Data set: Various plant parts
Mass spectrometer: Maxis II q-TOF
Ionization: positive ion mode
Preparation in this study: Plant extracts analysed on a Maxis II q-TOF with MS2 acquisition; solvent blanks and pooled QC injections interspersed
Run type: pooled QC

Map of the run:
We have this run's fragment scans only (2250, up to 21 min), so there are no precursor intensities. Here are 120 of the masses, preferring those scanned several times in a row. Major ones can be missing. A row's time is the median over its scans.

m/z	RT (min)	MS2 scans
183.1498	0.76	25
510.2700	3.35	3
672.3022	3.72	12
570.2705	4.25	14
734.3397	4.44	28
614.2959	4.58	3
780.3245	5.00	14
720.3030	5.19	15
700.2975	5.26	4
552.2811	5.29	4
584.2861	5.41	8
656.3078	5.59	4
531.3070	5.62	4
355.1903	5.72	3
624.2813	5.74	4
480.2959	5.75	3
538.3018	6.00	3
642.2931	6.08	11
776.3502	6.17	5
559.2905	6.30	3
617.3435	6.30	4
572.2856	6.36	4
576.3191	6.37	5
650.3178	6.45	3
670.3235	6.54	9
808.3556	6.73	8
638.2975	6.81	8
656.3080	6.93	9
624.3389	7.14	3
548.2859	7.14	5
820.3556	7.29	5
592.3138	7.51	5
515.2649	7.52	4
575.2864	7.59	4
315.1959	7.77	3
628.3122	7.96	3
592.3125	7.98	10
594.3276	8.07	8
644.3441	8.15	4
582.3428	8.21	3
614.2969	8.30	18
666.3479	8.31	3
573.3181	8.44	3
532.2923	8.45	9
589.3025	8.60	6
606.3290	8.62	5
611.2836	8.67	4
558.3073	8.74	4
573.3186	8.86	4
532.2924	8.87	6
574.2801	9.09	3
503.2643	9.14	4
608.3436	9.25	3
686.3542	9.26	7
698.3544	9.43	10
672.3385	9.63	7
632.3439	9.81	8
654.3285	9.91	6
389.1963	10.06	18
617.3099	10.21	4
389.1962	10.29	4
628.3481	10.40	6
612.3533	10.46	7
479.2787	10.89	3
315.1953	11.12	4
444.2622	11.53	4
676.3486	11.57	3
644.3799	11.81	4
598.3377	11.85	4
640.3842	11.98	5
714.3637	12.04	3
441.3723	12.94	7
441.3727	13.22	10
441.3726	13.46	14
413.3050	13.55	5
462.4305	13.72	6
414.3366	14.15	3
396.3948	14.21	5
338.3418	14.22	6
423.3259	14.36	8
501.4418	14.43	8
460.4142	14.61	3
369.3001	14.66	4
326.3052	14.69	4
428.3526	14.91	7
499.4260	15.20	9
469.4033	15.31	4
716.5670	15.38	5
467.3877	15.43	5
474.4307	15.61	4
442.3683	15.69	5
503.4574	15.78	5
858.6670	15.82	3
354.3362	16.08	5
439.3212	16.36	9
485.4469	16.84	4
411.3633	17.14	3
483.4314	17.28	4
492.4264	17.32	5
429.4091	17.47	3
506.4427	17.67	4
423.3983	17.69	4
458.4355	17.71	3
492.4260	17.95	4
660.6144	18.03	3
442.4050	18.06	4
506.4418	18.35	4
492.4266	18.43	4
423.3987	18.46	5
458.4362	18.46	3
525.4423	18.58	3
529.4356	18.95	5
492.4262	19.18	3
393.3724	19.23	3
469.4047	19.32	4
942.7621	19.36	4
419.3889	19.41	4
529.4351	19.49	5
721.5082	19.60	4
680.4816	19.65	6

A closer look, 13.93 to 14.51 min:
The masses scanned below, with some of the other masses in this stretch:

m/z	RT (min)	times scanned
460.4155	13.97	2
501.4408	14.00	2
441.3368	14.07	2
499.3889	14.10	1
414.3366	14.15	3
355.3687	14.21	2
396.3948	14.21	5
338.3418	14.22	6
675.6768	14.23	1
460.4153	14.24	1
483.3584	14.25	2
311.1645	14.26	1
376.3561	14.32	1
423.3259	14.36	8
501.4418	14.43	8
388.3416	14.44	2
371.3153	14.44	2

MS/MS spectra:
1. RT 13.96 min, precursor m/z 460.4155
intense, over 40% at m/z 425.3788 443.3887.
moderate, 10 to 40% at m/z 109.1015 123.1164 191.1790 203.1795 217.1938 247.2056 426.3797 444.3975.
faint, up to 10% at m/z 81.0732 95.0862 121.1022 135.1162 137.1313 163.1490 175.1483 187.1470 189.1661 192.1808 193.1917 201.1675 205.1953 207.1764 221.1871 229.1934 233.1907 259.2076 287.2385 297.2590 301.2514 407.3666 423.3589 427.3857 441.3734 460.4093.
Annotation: The ion is C30H54NO2+. (p = 1.00).
Peak formulas, by exact mass:
- 460.4093: precursor
- 443.3887: C30H51O2+
- 425.3788: C30H49O+
- 407.3666: C30H47+
- 301.2514: C21H33O+
- 287.2385: C20H31O+
- 259.2076: C18H27O+
- 247.2056: C17H27O+
- 233.1907: C16H25O+
- 229.1934: C17H25+
- 221.1871: C15H25O+
- 217.1938: C16H25+
- 205.1953: C15H25+
- 203.1795: C15H23+
- 191.1790: C14H23+
- 187.1470: C14H19+
- 175.1483: C13H19+
- 163.1490: C12H19+
- 137.1313: C10H17+
- 135.1162: C10H15+
- 123.1164: C9H15+
- 121.1022: C9H13+
- 109.1015: C8H13+
- 95.0862: C7H11+

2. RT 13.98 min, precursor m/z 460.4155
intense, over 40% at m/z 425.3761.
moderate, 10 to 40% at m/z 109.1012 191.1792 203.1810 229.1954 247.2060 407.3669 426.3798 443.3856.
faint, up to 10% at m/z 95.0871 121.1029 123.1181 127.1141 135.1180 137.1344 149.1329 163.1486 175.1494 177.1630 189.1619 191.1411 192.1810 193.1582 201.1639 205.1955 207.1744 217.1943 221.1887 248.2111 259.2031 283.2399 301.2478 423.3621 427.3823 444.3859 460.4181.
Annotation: The ion is C30H54NO2+. (p = 1.00).
Peak formulas, by exact mass:
- 460.4181: precursor
- 443.3856: C30H51O2+
- 425.3761: C30H49O+
- 407.3669: C30H47+
- 259.2031: C18H27O+
- 247.2060: C17H27O+
- 229.1954: C17H25+
- 221.1887: C15H25O+
- 217.1943: C16H25+
- 207.1744: C14H23O+
- 205.1955: C15H25+
- 203.1810: C15H23+
- 201.1639: C15H21+
- 193.1582: C13H21O+
- 191.1792: C14H23+
- 191.1411: C13H19O+
- 189.1619: C14H21+
- 177.1630: C13H21+
- 175.1494: C13H19+
- 163.1486: C12H19+
- 149.1329: C11H17+
- 135.1180: C10H15+
- 123.1181: C9H15+
- 109.1012: C8H13+
- 95.0871: C7H11+

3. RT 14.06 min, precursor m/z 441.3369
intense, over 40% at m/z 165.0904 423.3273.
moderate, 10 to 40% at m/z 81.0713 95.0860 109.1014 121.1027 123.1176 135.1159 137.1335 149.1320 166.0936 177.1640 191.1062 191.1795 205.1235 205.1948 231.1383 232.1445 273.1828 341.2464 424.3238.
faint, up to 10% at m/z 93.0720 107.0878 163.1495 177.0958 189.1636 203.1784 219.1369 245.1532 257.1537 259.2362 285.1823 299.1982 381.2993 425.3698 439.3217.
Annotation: C29H45O3+; most likely C29H44O3 as [M+H]+. No structure assigned. (p = 0.77).
Ranked candidates for C29H44O3 [M+H]+:
- Vatiquinone, CC(C)=CCCC(C)=CCCC(C)=CCCC(C)(O)CCC1=C(C)C(=O)C(C)=C(C)C1=O 0.18
- 13'-hydroxy-alpha-tocotrienol, CC(=CCCC(C)=CCCC(C)=CCCC1(C)CCc2c(C)c(O)c(C)c(C)c2O1)CO 0.06
- something else 0.76
Peak formulas, by exact mass:
- 423.3273: C29H43O2+
- 341.2464: C23H33O2+
- 299.1982: C20H27O2+
- 285.1823: C19H25O2+
- 273.1828: C18H25O2+
- 257.1537: C17H21O2+
- 245.1532: C16H21O2+
- 231.1383: C15H19O2+
- 219.1369: C14H19O2+
- 205.1948: C15H25+
- 205.1235: C13H17O2+
- 203.1784: C15H23+
- 191.1795: C14H23+
- 191.1062: C12H15O2+
- 189.1636: C14H21+
- 177.1640: C13H21+
- 165.0904: C10H13O2+
- 163.1495: C12H19+
- 149.1320: C11H17+
- 137.1335: C10H17+
- 135.1159: C10H15+
- 123.1176: C9H15+
- 121.1027: C9H13+
- 109.1014: C8H13+
- 95.0860: C7H11+
- 81.0713: C6H9+

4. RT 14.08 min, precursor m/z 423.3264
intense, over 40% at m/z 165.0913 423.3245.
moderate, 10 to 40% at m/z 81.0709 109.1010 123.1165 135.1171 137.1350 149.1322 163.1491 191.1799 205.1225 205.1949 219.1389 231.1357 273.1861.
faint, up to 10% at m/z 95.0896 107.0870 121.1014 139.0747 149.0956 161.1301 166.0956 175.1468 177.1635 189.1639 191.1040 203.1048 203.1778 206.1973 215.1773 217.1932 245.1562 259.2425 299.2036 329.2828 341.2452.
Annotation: The ion is C29H43O2+. (p = 0.95).
Peak formulas, by exact mass:
- 423.3245: precursor
- 341.2452: C23H33O2+
- 273.1861: C18H25O2+
- 259.2425: C19H31+
- 231.1357: C15H19O2+
- 219.1389: C14H19O2+
- 217.1932: C16H25+
- 215.1773: C16H23+
- 205.1949: C15H25+
- 205.1225: C13H17O2+
- 203.1778: C15H23+
- 203.1048: C13H15O2+
- 191.1799: C14H23+
- 191.1040: C12H15O2+
- 189.1639: C14H21+
- 177.1635: C13H21+
- 175.1468: C13H19+
- 165.0913: C10H13O2+
- 163.1491: C12H19+
- 149.1322: C11H17+
- 149.0956: C10H13O+
- 139.0747: C8H11O2+
- 135.1171: C10H15+
- 123.1165: C9H15+
- 121.1014: C9H13+
- 109.1010: C8H13+
- 107.0870: C8H11+
- 81.0709: C6H9+

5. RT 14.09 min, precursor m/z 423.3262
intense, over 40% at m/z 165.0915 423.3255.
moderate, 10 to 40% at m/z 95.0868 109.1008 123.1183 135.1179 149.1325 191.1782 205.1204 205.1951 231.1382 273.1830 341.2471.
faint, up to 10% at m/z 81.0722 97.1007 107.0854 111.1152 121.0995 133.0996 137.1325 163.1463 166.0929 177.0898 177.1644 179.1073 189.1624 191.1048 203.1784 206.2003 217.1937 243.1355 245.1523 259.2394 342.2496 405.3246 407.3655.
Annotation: The ion is C29H43O2+. (p = 0.95).
Peak formulas, by exact mass:
- 423.3255: precursor
- 341.2471: C23H33O2+
- 273.1830: C18H25O2+
- 259.2394: C19H31+
- 245.1523: C16H21O2+
- 243.1355: C16H19O2+
- 231.1382: C15H19O2+
- 217.1937: C16H25+
- 205.1951: C15H25+
- 205.1204: C13H17O2+
- 203.1784: C15H23+
- 191.1782: C14H23+
- 191.1048: C12H15O2+
- 189.1624: C14H21+
- 179.1073: C11H15O2+
- 177.1644: C13H21+
- 177.0898: C11H13O2+
- 165.0915: C10H13O2+
- 163.1463: C12H19+
- 149.1325: C11H17+
- 137.1325: C10H17+
- 135.1179: C10H15+
- 133.0996: C10H13+
- 123.1183: C9H15+
- 121.0995: C9H13+
- 111.1152: C8H15+
- 109.1008: C8H13+
- 107.0854: C8H11+
- 97.1007: C7H13+
- 95.0868: C7H11+

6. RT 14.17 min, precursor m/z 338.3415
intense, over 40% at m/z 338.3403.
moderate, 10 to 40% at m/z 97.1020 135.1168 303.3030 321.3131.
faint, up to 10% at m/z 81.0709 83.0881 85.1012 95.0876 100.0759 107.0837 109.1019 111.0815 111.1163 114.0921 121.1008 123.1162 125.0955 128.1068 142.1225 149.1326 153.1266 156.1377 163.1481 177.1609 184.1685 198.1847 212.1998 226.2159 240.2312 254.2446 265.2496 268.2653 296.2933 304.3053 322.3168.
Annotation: The ion is C22H44NO+. (p = 1.00).
Peak formulas, by exact mass:
- 338.3403: precursor
- 321.3131: C22H41O+
- 303.3030: C22H39+
- 296.2933: C19H38NO+
- 268.2653: C17H34NO+
- 265.2496: C18H33O+
- 254.2446: C16H32NO+
- 240.2312: C15H30NO+
- 226.2159: C14H28NO+
- 212.1998: C13H26NO+
- 198.1847: C12H24NO+
- 184.1685: C11H22NO+
- 163.1481: C12H19+
- 156.1377: C9H18NO+
- 153.1266: C10H17O+
- 149.1326: C11H17+
- 142.1225: C8H16NO+
- 135.1168: C10H15+
- 128.1068: C7H14NO+
- 125.0955: C8H13O+
- 123.1162: C9H15+
- 121.1008: C9H13+
- 114.0921: C6H12NO+
- 111.1163: C8H15+
- 111.0815: C7H11O+
- 109.1019: C8H13+
- 107.0837: C8H11+
- 100.0759: C5H10NO+
- 97.1020: C7H13+
- 85.1012: C6H13+
- 81.0709: C6H9+

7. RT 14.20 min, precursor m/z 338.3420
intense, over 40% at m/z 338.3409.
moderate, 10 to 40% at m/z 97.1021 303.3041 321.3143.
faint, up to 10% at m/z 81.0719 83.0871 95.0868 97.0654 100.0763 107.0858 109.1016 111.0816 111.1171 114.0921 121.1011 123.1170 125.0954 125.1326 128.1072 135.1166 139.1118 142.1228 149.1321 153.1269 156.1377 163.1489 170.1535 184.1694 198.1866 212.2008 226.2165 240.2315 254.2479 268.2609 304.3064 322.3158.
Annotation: The ion is C22H44NO+. (p = 1.00).
Peak formulas, by exact mass:
- 338.3409: precursor
- 321.3143: C22H41O+
- 303.3041: C22H39+
- 268.2609: C17H34NO+
- 254.2479: C16H32NO+
- 240.2315: C15H30NO+
- 226.2165: C14H28NO+
- 212.2008: C13H26NO+
- 198.1866: C12H24NO+
- 184.1694: C11H22NO+
- 170.1535: C10H20NO+
- 163.1489: C12H19+
- 156.1377: C9H18NO+
- 153.1269: C10H17O+
- 149.1321: C11H17+
- 142.1228: C8H16NO+
- 139.1118: C9H15O+
- 135.1166: C10H15+
- 128.1072: C7H14NO+
- 125.1326: C9H17+
- 125.0954: C8H13O+
- 123.1170: C9H15+
- 121.1011: C9H13+
- 114.0921: C6H12NO+
- 111.1171: C8H15+
- 111.0816: C7H11O+
- 109.1016: C8H13+
- 107.0858: C8H11+
- 100.0763: C5H10NO+
- 97.1021: C7H13+
- 97.0654: C6H9O+
- 95.0868: C7H11+
- 83.0871: C6H11+

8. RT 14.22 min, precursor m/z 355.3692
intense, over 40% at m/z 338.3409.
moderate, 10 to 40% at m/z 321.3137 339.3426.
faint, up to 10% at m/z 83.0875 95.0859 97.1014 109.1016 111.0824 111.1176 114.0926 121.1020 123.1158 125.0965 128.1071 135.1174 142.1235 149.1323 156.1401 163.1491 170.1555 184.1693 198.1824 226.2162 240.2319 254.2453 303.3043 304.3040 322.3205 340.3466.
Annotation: Tentative composition C22H47N2O+. (p = 0.81).
Peak formulas, by exact mass:
- 338.3409: C22H44NO+
- 135.1174: C10H15+
- 97.1014: C7H13+

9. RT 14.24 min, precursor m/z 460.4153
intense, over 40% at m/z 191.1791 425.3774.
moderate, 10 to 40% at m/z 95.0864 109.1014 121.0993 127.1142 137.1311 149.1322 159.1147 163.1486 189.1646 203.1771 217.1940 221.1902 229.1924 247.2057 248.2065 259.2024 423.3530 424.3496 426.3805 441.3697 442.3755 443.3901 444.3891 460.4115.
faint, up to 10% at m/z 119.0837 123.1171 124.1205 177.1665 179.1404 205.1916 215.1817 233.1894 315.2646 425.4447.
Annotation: C30H54NO2+; most likely C30H50O2 as [M+NH4]+. No structure assigned. (p = 0.95).
Peak formulas, by exact mass:
- 460.4115: precursor
- 443.3901: C30H51O2+
- 425.3774: C30H49O+
- 315.2646: C22H35O+
- 259.2024: C18H27O+
- 247.2057: C17H27O+
- 233.1894: C16H25O+
- 229.1924: C17H25+
- 221.1902: C15H25O+
- 217.1940: C16H25+
- 203.1771: C15H23+
- 191.1791: C14H23+
- 189.1646: C14H21+
- 163.1486: C12H19+
- 159.1147: C12H15+
- 149.1322: C11H17+
- 137.1311: C10H17+
- 123.1171: C9H15+
- 121.0993: C9H13+
- 119.0837: C9H11+
- 109.1014: C8H13+
- 95.0864: C7H11+

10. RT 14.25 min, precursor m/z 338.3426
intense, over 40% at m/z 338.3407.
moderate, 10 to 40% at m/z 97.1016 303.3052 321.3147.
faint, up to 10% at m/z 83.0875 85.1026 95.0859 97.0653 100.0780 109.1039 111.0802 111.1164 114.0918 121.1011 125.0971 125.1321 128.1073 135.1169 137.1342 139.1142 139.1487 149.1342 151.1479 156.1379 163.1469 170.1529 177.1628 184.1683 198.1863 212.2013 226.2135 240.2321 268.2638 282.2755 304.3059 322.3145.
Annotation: C22H44NO+; most likely C22H43NO as [M+H]+. No structure assigned. (p = 0.98).
Peak formulas, by exact mass:
- 338.3407: precursor
- 321.3147: C22H41O+
- 303.3052: C22H39+
- 282.2755: C18H36NO+
- 268.2638: C17H34NO+
- 240.2321: C15H30NO+
- 226.2135: C14H28NO+
- 212.2013: C13H26NO+
- 198.1863: C12H24NO+
- 184.1683: C11H22NO+
- 177.1628: C13H21+
- 170.1529: C10H20NO+
- 163.1469: C12H19+
- 156.1379: C9H18NO+
- 151.1479: C11H19+
- 139.1487: C10H19+
- 135.1169: C10H15+
- 128.1073: C7H14NO+
- 125.1321: C9H17+
- 125.0971: C8H13O+
- 121.1011: C9H13+
- 114.0918: C6H12NO+
- 111.1164: C8H15+
- 111.0802: C7H11O+
- 97.1016: C7H13+
- 97.0653: C6H9O+
- 95.0859: C7H11+
- 85.1026: C6H13+

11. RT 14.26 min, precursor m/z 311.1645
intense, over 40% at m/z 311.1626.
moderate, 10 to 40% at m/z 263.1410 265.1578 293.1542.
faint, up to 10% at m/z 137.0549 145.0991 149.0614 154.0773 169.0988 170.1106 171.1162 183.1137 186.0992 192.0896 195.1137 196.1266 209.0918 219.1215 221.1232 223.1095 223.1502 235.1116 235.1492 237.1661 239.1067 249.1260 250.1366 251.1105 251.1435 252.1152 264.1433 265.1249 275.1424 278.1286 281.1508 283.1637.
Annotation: The ion is C20H23O3+. (p = 0.97).
Peak formulas, by exact mass:
- 311.1626: precursor
- 293.1542: C20H21O2+
- 281.1508: C19H21O2+
- 275.1424: C20H19O+
- 265.1578: C19H21O+
- 265.1249: C18H17O2+
- 263.1410: C19H19O+
- 251.1435: C18H19O+
- 249.1260: C18H17O+
- 239.1067: C16H15O2+
- 237.1661: C18H21+
- 235.1492: C18H19+
- 235.1116: C17H15O+
- 223.1502: C17H19+
- 223.1095: C16H15O+
- 171.1162: C13H15+
- 145.0991: C11H13+

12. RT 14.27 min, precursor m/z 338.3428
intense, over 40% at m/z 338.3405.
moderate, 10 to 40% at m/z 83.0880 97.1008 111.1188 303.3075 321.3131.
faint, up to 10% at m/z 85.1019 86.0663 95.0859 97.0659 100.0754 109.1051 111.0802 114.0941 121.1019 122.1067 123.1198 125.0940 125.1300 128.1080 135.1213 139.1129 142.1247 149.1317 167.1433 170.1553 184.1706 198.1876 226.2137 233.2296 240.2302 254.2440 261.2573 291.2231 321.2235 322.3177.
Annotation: C22H44NO+; most likely C22H43NO as [M+H]+. No structure assigned. (p = 0.95).
Peak formulas, by exact mass:
- 338.3405: precursor
- 321.3131: C22H41O+
- 303.3075: C22H39+
- 261.2573: C19H33+
- 240.2302: C15H30NO+
- 226.2137: C14H28NO+
- 184.1706: C11H22NO+
- 170.1553: C10H20NO+
- 167.1433: C11H19O+
- 149.1317: C11H17+
- 139.1129: C9H15O+
- 128.1080: C7H14NO+
- 125.0940: C8H13O+
- 121.1019: C9H13+
- 111.0802: C7H11O+
- 100.0754: C5H10NO+
- 97.1008: C7H13+
- 97.0659: C6H9O+
- 95.0859: C7H11+
- 85.1019: C6H13+

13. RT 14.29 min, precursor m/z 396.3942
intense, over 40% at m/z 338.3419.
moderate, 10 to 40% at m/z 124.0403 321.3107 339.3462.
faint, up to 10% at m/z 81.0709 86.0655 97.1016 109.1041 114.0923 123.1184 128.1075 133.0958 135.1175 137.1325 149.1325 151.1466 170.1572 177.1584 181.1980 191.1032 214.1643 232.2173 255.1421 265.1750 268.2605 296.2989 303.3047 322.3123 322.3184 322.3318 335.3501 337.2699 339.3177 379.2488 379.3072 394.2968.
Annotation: Small ions: 135.1175 C10H15+. Ranked ion formulas (unconfirmed): C24H50N3O+ 0.18.

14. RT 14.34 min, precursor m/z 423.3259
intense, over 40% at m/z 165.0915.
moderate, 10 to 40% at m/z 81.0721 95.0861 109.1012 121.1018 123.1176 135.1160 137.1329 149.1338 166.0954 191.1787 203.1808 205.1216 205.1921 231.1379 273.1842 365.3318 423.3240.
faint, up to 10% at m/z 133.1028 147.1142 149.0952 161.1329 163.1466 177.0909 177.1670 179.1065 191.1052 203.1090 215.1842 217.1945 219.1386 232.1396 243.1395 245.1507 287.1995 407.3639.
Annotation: The ion is C29H43O2+. (p = 1.00).
Peak formulas, by exact mass:
- 423.3240: precursor
- 287.1995: C19H27O2+
- 273.1842: C18H25O2+
- 245.1507: C16H21O2+
- 243.1395: C16H19O2+
- 231.1379: C15H19O2+
- 219.1386: C14H19O2+
- 217.1945: C16H25+
- 205.1216: C13H17O2+
- 203.1808: C15H23+
- 191.1787: C14H23+
- 191.1052: C12H15O2+
- 179.1065: C11H15O2+
- 177.0909: C11H13O2+
- 165.0915: C10H13O2+
- 163.1466: C12H19+
- 161.1329: C12H17+
- 149.1338: C11H17+
- 149.0952: C10H13O+
- 137.1329: C10H17+
- 135.1160: C10H15+
- 123.1176: C9H15+
- 121.1018: C9H13+
- 109.1012: C8H13+
- 95.0861: C7H11+

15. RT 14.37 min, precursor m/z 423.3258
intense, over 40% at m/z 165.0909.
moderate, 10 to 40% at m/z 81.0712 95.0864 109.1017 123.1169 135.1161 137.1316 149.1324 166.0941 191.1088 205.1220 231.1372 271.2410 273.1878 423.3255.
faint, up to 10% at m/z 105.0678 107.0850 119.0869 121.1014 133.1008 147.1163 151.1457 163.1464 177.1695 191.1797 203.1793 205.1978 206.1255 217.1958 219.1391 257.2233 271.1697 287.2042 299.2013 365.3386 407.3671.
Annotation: The ion is C29H43O2+. (p = 0.97). Class: Prenol lipids.
Ranked candidates:
- Vatiquinone, CC(C)=CCCC(C)=CCCC(C)=CCCC(C)(O)CCC1=C(C)C(=O)C(C)=C(C)C1=O as [M+H-H2O]+ 0.22
- CC(C)=CCCC(C)=CC=CC(C)=CCCC1(C)CCc2c(C)c(O)c(C)c(C)c2O1 as [M+H]+ 0.14
- something else 0.64
Peak formulas, by exact mass:
- 423.3255: precursor
- 299.2013: C20H27O2+
- 271.2410: C20H31+
- 271.1697: C18H23O2+
- 257.2233: C19H29+
- 231.1372: C15H19O2+
- 219.1391: C14H19O2+
- 217.1958: C16H25+
- 205.1220: C13H17O2+
- 203.1793: C15H23+
- 191.1797: C14H23+
- 165.0909: C10H13O2+
- 163.1464: C12H19+
- 149.1324: C11H17+
- 137.1316: C10H17+
- 135.1161: C10H15+
- 133.1008: C10H13+
- 123.1169: C9H15+
- 121.1014: C9H13+
- 119.0869: C9H11+
- 109.1017: C8H13+
- 107.0850: C8H11+
- 105.0678: C8H9+
- 95.0864: C7H11+
- 81.0712: C6H9+

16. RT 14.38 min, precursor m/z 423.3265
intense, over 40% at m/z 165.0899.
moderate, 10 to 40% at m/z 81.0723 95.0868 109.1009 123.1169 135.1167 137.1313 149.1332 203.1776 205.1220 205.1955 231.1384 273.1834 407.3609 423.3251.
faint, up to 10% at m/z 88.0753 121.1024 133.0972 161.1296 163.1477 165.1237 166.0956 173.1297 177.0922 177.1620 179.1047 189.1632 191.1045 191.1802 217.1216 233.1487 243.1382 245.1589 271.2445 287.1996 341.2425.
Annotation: The ion is C29H43O2+. (p = 1.00).
Peak formulas, by exact mass:
- 423.3251: precursor
- 287.1996: C19H27O2+
- 273.1834: C18H25O2+
- 271.2445: C20H31+
- 243.1382: C16H19O2+
- 231.1384: C15H19O2+
- 217.1216: C14H17O2+
- 205.1955: C15H25+
- 205.1220: C13H17O2+
- 203.1776: C15H23+
- 191.1802: C14H23+
- 191.1045: C12H15O2+
- 189.1632: C14H21+
- 179.1047: C11H15O2+
- 177.1620: C13H21+
- 177.0922: C11H13O2+
- 165.0899: C10H13O2+
- 163.1477: C12H19+
- 149.1332: C11H17+
- 137.1313: C10H17+
- 135.1167: C10H15+
- 123.1169: C9H15+
- 121.1024: C9H13+
- 109.1009: C8H13+
- 95.0868: C7H11+

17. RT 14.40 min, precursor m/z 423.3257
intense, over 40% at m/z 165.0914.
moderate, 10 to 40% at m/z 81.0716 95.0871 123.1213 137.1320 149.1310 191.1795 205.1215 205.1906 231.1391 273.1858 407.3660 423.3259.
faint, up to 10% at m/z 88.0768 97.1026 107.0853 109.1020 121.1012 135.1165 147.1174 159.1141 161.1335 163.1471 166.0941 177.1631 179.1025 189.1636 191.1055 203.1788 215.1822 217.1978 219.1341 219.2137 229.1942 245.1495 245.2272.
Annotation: The ion is C29H43O2+. (p = 0.97).
Ranked candidates:
- Vatiquinone, CC(C)=CCCC(C)=CCCC(C)=CCCC(C)(O)CCC1=C(C)C(=O)C(C)=C(C)C1=O as [M+H-H2O]+ 0.22
- CC(C)=CCCC(C)=CC=CC(C)=CCCC1(C)CCc2c(C)c(O)c(C)c(C)c2O1 as [M+H]+ 0.14
- something else 0.64
Peak formulas, by exact mass:
- 423.3259: precursor
- 273.1858: C18H25O2+
- 245.2272: C18H29+
- 231.1391: C15H19O2+
- 229.1942: C17H25+
- 205.1215: C13H17O2+
- 203.1788: C15H23+
- 191.1795: C14H23+
- 191.1055: C12H15O2+
- 189.1636: C14H21+
- 177.1631: C13H21+
- 165.0914: C10H13O2+
- 163.1471: C12H19+
- 161.1335: C12H17+
- 149.1310: C11H17+
- 147.1174: C11H15+
- 137.1320: C10H17+
- 135.1165: C10H15+
- 121.1012: C9H13+
- 109.1020: C8H13+
- 107.0853: C8H11+
- 97.1026: C7H13+
- 95.0871: C7H11+
- 81.0716: C6H9+

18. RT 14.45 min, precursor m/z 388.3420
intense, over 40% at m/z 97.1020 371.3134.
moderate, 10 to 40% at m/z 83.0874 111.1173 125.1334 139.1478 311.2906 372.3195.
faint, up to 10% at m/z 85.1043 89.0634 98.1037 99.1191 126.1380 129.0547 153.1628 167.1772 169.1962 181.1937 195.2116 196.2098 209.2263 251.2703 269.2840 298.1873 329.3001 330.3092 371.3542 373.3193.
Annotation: The ion is C22H46NO4+. (p = 0.99).
Peak formulas, by exact mass:
- 371.3134: C22H43O4+
- 311.2906: C20H39O2+
- 251.2703: C18H35+
- 195.2116: C14H27+
- 181.1937: C13H25+
- 167.1772: C12H23+
- 153.1628: C11H21+
- 139.1478: C10H19+
- 125.1334: C9H17+
- 111.1173: C8H15+
- 97.1020: C7H13+

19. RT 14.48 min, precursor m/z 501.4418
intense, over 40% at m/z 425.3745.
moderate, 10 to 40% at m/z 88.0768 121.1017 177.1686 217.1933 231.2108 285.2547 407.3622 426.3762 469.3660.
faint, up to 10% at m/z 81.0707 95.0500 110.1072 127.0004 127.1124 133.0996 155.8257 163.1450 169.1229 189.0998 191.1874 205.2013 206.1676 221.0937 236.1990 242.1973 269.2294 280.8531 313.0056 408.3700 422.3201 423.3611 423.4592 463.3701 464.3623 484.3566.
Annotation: The ion is C32H57N2O2+. This ion alone may not settle the call. (p = 0.96).
Peak formulas, by exact mass:
- 425.3745: C30H49O+
- 423.3611: C30H47O+
- 236.1990: C15H26NO+
- 231.2108: C17H27+
- 217.1933: C16H25+
- 189.0998: C11H13N2O+
- 169.1229: C10H17O2+
- 163.1450: C7H19N2O2+
- 133.0996: C10H13+
- 127.1124: C8H15O+
- 121.1017: C9H13+
- 95.0500: C6H7O+
- 88.0768: C4H10NO+
- 81.0707: C6H9+

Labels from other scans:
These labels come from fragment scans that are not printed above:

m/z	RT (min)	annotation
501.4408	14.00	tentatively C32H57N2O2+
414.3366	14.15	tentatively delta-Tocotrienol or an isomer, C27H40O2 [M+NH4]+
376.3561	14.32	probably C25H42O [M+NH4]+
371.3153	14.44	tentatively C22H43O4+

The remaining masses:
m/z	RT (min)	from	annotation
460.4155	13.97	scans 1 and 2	C30H54NO2+
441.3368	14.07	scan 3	probably C29H44O3 [M+H]+
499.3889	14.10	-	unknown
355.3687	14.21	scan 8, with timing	probably [M+NH4]+ of the molecule that gives 338.3418 (C22H43NO)
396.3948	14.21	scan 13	unknown
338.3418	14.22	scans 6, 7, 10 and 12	probably C22H43NO [M+H]+
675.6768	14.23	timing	probably [2M+H]+ of the molecule that gives 338.3418 (C22H43NO)
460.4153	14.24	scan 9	probably C30H50O2 [M+NH4]+
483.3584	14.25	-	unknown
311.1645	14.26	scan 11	C20H23O3+
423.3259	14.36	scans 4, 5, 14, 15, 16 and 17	C29H43O2+
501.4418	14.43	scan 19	probably C32H57N2O2+
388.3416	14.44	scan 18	C22H46NO4+

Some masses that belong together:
- At 14.22 min, 3 masses probably come from one molecule, C22H43NO: 338.3418 [M+H]+, 355.3687 [M+NH4]+ and 675.6768 [2M+H]+.